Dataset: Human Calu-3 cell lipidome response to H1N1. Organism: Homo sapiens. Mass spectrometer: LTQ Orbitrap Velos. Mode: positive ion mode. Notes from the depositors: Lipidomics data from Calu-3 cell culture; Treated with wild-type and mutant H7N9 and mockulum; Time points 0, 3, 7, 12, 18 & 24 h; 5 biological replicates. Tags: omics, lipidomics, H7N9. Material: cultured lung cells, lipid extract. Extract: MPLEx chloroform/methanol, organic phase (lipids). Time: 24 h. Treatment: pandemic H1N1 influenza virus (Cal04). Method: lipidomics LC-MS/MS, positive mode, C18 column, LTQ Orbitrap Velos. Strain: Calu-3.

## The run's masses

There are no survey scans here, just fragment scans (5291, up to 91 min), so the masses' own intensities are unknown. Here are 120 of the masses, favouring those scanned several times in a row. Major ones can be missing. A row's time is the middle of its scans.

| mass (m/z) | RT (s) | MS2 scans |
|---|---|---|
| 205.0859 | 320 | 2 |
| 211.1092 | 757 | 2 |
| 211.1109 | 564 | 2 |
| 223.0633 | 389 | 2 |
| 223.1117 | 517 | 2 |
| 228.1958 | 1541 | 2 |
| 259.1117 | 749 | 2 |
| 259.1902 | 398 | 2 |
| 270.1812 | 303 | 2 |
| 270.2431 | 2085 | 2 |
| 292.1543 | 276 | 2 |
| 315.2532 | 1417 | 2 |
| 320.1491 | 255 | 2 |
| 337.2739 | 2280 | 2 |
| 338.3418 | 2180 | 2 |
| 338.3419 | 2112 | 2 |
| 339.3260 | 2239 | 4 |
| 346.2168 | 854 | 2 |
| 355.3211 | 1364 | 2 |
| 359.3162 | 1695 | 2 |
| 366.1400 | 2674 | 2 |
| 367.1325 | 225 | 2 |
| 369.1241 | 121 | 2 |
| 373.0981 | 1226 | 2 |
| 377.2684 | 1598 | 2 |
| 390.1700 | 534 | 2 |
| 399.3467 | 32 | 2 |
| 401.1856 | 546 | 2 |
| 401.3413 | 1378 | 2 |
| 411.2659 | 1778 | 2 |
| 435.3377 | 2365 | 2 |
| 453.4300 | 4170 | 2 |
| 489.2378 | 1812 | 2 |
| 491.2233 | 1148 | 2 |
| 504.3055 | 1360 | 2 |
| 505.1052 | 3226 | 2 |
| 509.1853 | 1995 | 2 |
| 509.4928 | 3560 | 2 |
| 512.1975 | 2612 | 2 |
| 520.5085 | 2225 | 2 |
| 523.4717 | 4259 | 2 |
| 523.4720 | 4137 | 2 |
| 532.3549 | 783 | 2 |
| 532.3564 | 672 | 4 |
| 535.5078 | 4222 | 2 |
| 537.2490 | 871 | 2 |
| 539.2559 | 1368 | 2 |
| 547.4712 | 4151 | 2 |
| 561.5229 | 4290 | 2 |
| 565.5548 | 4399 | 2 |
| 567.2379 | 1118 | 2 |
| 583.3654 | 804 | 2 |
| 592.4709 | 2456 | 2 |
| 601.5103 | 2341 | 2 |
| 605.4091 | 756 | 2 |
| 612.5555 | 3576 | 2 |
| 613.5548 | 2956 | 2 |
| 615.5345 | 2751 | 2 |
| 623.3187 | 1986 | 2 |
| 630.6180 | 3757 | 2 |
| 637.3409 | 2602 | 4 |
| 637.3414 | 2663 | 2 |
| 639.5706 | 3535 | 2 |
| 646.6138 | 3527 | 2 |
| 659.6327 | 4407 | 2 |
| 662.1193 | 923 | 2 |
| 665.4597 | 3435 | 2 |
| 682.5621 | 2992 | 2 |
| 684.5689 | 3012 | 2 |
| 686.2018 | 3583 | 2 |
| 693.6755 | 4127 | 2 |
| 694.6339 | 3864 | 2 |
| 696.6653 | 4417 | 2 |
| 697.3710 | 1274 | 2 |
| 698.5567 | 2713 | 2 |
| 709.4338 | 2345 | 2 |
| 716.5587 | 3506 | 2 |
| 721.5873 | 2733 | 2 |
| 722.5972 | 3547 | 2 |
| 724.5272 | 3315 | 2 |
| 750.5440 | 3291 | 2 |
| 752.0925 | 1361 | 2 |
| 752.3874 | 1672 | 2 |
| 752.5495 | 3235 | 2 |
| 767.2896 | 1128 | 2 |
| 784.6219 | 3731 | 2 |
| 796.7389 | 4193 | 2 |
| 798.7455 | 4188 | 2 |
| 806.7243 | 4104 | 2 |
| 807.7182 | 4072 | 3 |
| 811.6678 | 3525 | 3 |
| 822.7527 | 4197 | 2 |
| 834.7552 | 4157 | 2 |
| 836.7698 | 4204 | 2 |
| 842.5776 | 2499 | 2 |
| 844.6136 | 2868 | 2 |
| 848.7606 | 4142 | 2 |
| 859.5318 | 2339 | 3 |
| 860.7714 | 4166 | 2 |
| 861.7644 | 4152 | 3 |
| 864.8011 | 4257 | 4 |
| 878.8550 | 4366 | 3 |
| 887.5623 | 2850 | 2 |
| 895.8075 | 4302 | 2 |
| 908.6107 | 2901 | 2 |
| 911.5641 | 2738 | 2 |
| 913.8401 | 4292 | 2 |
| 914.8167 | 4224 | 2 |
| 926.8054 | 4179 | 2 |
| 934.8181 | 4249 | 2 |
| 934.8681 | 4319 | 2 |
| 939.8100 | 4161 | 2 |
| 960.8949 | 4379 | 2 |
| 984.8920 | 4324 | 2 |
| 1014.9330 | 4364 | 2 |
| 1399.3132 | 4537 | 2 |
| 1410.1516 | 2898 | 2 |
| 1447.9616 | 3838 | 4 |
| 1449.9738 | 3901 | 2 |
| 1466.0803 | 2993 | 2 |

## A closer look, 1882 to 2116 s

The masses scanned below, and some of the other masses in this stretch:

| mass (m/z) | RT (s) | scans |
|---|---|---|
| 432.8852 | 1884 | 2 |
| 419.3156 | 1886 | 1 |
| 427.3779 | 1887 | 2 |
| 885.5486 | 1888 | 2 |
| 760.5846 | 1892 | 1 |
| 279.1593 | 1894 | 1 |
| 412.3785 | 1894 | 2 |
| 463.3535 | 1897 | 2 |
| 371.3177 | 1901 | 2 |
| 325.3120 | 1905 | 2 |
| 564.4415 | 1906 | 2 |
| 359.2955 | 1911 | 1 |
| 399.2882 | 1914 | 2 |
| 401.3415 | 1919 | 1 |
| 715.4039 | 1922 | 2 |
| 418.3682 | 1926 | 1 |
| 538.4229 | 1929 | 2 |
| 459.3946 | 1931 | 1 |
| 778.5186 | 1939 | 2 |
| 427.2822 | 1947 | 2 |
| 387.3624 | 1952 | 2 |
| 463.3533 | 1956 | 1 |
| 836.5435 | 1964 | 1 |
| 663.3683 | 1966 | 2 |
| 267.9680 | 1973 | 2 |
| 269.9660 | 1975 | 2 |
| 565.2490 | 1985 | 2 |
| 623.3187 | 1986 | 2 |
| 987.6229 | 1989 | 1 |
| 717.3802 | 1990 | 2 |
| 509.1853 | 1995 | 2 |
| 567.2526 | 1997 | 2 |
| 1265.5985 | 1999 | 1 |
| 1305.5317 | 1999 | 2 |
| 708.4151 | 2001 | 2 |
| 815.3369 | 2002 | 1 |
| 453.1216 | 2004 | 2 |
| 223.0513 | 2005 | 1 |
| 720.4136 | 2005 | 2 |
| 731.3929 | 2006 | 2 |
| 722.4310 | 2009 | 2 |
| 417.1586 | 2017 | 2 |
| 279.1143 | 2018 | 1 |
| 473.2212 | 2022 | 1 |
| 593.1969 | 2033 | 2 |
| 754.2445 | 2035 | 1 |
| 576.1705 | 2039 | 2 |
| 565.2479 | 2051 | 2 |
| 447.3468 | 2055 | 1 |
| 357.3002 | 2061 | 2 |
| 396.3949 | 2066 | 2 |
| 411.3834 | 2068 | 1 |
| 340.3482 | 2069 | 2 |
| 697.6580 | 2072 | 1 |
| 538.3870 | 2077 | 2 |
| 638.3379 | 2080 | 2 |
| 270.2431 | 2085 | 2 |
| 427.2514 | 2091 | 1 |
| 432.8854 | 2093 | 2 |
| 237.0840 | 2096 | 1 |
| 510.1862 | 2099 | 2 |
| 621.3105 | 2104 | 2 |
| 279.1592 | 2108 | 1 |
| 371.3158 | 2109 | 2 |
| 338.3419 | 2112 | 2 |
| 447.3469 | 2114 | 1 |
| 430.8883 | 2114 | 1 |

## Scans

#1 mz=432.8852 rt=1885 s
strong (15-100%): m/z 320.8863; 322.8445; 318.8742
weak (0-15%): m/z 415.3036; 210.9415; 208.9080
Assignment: Reads as inorganic or metal-containing ion.

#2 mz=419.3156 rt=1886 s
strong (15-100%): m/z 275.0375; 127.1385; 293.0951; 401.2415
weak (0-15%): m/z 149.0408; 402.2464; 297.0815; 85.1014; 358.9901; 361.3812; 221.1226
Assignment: Best ion formula, uncertain: C26H43O4+. Some main peaks are unassigned, so the spectrum may be mixed.

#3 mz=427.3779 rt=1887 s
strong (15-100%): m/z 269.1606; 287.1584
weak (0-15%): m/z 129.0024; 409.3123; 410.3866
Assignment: Ion formula C26H51O4+; adduct and structure open. This scan alone may not settle the call. Some main peaks are unassigned, so the spectrum may be mixed.

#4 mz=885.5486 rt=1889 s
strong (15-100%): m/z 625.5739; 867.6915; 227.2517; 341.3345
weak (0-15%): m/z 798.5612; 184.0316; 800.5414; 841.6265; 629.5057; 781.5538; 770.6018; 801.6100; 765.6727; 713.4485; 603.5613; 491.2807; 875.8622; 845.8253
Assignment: A weak lead: PI 38:5, C47H81O13P, [M+H]+. This scan alone may not settle the call.
Fragment ions:
629.5057 C40H70O3P+
625.5739 C39H77O5+

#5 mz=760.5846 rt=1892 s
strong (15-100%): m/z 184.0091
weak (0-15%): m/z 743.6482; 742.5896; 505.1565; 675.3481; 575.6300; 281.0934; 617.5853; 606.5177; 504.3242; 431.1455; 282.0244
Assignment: Best ion formula, uncertain: C42H83NO8P+.

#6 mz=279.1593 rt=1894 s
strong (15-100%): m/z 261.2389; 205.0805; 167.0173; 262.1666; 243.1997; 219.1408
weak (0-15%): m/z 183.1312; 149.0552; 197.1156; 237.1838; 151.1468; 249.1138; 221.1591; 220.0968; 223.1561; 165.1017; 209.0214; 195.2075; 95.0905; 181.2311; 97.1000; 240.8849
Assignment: Ion formula C16H23O4+; adduct and structure open. This scan alone may not settle the call. Some main peaks are unassigned, so the spectrum may be mixed.

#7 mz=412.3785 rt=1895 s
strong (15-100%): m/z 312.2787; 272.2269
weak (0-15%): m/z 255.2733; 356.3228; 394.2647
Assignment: Best ion formula, uncertain: C25H50NO3+. This scan alone may not settle the call.

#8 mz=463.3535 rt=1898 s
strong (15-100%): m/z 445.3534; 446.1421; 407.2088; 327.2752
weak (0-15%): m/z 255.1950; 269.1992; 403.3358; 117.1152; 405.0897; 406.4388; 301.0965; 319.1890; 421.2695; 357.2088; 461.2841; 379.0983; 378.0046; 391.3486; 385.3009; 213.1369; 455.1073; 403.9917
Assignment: Best ion formula, uncertain: C27H47N2O4+. This scan alone may not settle the call. Some main peaks are unassigned, so the spectrum may be mixed.

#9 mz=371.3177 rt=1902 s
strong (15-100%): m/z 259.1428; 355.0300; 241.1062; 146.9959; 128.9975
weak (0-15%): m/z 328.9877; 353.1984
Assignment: Best ion formula, uncertain: C22H43O4+. This scan alone may not settle the call. Some main peaks are unassigned, so the spectrum may be mixed.

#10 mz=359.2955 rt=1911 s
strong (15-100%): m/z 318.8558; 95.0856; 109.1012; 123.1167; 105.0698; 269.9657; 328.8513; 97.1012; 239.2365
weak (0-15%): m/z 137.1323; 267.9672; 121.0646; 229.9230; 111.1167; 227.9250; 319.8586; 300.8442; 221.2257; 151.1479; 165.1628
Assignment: Ion formula C24H39O2+; adduct and structure open.
Chance of each structure:
1-Phenyloctadecane-1,3-dione, CCCCCCCCCCCCCCCC(=O)CC(=O)c1ccccc1 as [M+H]+: 12%
[(2R)-2-hydroxy-2-phenylethyl] hexadecanoate, CCCCCCCCCCCCCCCC(=O)OCC(O)c1ccccc1 as [M+H-H2O]+: 4%
(4-ethenylphenyl) hexadecanoate, C=Cc1ccc(OC(=O)CCCCCCCCCCCCCCC)cc1 as [M+H]+: 3%
[(Z)-2-phenylethenyl] hexadecanoate, CCCCCCCCCCCCCCCC(=O)OC=Cc1ccccc1 as [M+H]+ (in silico): 3%
something else: 78%
Fragment ions:
239.2365 C16H31O+ (C8H8O lost)
221.2257 C16H29+ (C8H10O2 lost)
151.1479 C11H19+
137.1323 C10H17+
123.1167 C9H15+
121.0646 C8H9O+
111.1167 C8H15+
109.1012 C8H13+
105.0698 C8H9+
97.1012 C7H13+
95.0856 C7H11+

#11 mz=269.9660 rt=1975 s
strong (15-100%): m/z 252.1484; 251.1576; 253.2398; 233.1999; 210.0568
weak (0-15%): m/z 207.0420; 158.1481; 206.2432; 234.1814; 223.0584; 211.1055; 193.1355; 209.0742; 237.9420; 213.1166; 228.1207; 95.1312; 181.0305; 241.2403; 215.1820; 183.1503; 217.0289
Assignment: Reads as inorganic or metal-containing ion. This scan alone may not settle the call.

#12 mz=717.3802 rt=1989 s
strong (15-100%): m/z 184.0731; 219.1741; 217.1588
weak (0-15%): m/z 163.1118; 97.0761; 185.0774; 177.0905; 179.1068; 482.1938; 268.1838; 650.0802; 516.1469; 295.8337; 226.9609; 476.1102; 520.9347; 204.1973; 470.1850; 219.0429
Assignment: Low-mass fragments fit 163.1118 C11H15O+, 97.0761 C5H9N2+. No formula scored well. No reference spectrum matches.

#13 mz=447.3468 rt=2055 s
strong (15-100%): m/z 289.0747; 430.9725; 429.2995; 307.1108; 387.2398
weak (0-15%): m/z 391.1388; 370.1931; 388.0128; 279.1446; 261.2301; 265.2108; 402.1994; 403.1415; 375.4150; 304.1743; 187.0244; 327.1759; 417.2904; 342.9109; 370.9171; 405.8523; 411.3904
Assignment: Ion formula C28H47O4+; adduct and structure open. This scan alone may not settle the call. Some main peaks are unassigned, so the spectrum may be mixed.

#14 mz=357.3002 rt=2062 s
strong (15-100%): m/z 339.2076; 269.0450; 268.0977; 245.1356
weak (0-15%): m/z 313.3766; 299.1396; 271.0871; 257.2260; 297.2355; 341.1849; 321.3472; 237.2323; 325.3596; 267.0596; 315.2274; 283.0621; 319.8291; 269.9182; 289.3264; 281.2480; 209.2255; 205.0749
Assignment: Best ion formula, uncertain: C21H41O4+.

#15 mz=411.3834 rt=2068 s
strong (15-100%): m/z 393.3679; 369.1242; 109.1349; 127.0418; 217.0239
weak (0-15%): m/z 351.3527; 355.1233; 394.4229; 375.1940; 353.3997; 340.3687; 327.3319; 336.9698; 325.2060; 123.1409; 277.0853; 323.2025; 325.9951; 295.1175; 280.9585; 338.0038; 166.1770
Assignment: Best ion formula, uncertain: C26H51O3+. This scan alone may not settle the call.

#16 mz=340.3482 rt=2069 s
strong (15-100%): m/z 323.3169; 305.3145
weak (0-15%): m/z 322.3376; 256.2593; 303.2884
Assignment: A weak lead: FA 22:1 amide, C22H43NO, [M+H]+. The selected precursor is its M+2 isotope peak.

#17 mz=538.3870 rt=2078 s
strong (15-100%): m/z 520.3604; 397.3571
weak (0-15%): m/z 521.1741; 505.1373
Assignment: Best ion formula, uncertain: C27H57NO7P+. Some main peaks are unassigned, so the spectrum may be mixed.

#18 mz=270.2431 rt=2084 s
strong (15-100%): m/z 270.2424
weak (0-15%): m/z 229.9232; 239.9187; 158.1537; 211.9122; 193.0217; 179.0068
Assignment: Best ion formula, uncertain: C16H32NO2+. This scan alone may not settle the call.

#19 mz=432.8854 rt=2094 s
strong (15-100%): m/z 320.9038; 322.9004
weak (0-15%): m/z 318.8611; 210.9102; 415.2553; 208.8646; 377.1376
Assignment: Reads as inorganic or metal-containing ion.

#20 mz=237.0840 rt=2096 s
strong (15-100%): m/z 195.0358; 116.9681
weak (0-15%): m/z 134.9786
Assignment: Reads as calcium adduct ion (CaC8H21O3S+).

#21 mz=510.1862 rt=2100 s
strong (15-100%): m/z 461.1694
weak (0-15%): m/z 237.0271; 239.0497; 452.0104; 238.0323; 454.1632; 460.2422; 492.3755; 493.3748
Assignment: Formula candidates: C22H34NNaO9P+, score 0.17. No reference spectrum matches.

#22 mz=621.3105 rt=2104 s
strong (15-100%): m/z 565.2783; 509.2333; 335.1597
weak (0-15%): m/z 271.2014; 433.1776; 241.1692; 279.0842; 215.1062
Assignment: Ion formula C33H51O7P2+; adduct and structure open. This scan alone may not settle the call. Some main peaks are unassigned, so the spectrum may be mixed.

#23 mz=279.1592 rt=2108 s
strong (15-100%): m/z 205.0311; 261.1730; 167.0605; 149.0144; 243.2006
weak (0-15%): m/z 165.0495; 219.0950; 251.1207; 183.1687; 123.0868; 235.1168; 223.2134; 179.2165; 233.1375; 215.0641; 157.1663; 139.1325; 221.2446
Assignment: Ion formula C16H23O4+; adduct and structure open. This scan alone may not settle the call. Some main peaks are unassigned, so the spectrum may be mixed.

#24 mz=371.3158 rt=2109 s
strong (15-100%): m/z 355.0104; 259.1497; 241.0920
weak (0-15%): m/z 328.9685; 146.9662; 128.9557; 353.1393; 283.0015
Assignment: Ion formula C22H43O4+; adduct and structure open. This scan alone may not settle the call. Some main peaks are unassigned, so the spectrum may be mixed.

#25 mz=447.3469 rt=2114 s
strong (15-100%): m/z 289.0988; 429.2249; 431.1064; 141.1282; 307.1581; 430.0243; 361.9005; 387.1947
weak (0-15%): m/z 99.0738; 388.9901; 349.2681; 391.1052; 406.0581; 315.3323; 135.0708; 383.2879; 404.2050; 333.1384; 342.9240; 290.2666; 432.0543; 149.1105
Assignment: Best ion formula, uncertain: C28H47O4+. Some main peaks are unassigned, so the spectrum may be mixed.

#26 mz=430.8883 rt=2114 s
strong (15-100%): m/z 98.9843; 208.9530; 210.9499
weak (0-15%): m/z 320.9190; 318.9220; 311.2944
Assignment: Reads as inorganic or metal-containing ion.

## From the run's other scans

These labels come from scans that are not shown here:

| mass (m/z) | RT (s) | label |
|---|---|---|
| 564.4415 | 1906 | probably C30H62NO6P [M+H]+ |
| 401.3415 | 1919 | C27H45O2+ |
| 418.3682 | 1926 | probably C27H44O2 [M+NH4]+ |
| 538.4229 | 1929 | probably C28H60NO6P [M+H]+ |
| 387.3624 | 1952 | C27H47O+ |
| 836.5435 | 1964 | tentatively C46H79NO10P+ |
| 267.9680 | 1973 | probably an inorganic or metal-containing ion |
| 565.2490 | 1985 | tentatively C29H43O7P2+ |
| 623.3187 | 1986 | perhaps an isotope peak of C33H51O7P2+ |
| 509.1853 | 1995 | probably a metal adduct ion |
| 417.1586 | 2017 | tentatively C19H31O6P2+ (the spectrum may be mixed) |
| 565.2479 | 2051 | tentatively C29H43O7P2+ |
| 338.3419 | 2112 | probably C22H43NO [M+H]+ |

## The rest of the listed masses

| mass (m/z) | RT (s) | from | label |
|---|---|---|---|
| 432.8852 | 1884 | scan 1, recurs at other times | probably an inorganic or metal-containing ion (perhaps background, or a peak's tail) |
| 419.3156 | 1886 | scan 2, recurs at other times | tentatively C26H43O4+ (the spectrum may be mixed) (perhaps background, or a peak's tail) |
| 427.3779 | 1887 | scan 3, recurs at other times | probably C26H51O4+ (the spectrum may be mixed) (perhaps background, or a peak's tail) |
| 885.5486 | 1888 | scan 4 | tentatively PI 38:5, C47H81O13P [M+H]+ |
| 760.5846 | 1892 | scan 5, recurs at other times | tentatively C42H83NO8P+ (perhaps background, or a peak's tail) |
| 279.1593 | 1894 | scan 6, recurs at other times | probably C16H23O4+ (the spectrum may be mixed) (perhaps background, or a peak's tail) |
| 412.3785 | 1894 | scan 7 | tentatively C25H50NO3+ |
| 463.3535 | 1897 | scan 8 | tentatively C27H47N2O4+ (the spectrum may be mixed) |
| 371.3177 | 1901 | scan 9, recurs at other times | tentatively C22H43O4+ (the spectrum may be mixed) (perhaps background, or a peak's tail) |
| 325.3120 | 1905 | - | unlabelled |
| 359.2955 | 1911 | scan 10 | C24H39O2+ |
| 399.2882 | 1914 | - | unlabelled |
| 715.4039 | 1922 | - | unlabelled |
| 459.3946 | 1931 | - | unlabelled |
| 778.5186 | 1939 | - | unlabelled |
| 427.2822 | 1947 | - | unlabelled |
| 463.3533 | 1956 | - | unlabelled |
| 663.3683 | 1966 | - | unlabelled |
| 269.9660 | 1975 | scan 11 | probably an inorganic or metal-containing ion |
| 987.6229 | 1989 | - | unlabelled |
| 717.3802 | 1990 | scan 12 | unlabelled |
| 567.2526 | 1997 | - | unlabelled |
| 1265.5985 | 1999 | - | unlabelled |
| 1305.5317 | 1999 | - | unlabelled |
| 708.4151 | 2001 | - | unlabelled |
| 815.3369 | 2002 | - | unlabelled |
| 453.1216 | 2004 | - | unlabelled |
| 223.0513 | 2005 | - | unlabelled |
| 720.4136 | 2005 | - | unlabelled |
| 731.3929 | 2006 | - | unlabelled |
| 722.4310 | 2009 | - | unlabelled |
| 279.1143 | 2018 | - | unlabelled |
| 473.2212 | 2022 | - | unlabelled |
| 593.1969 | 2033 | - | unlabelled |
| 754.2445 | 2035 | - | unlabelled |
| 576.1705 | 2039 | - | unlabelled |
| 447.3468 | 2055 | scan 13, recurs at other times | probably C28H47O4+ (the spectrum may be mixed) (perhaps background, or a peak's tail) |
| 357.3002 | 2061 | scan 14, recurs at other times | tentatively C21H41O4+ (perhaps background, or a peak's tail) |
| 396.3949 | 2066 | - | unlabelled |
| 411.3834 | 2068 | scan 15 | tentatively C26H51O3+ |
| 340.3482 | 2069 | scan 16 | perhaps an isotope peak of C22H44NO+ |
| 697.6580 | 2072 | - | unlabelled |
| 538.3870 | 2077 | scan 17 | tentatively C27H57NO7P+ (the spectrum may be mixed) |
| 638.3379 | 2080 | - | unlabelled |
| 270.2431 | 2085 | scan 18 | tentatively C16H32NO2+ |
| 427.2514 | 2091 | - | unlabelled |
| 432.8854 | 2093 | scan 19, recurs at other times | probably an inorganic or metal-containing ion (perhaps background, or a peak's tail) |
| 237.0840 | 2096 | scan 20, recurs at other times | probably a calcium adduct ion (perhaps background, or a peak's tail) |
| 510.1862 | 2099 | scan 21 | unlabelled |
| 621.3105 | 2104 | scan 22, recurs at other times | probably C33H51O7P2+ (the spectrum may be mixed) (perhaps background, or a peak's tail) |
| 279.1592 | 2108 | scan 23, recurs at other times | probably C16H23O4+ (the spectrum may be mixed) (perhaps background, or a peak's tail) |
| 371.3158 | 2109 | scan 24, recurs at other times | probably C22H43O4+ (the spectrum may be mixed) (perhaps background, or a peak's tail) |
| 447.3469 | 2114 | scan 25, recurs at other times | tentatively C28H47O4+ (the spectrum may be mixed) (perhaps background, or a peak's tail) |
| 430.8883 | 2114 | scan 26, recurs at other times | probably an inorganic or metal-containing ion (perhaps background, or a peak's tail) |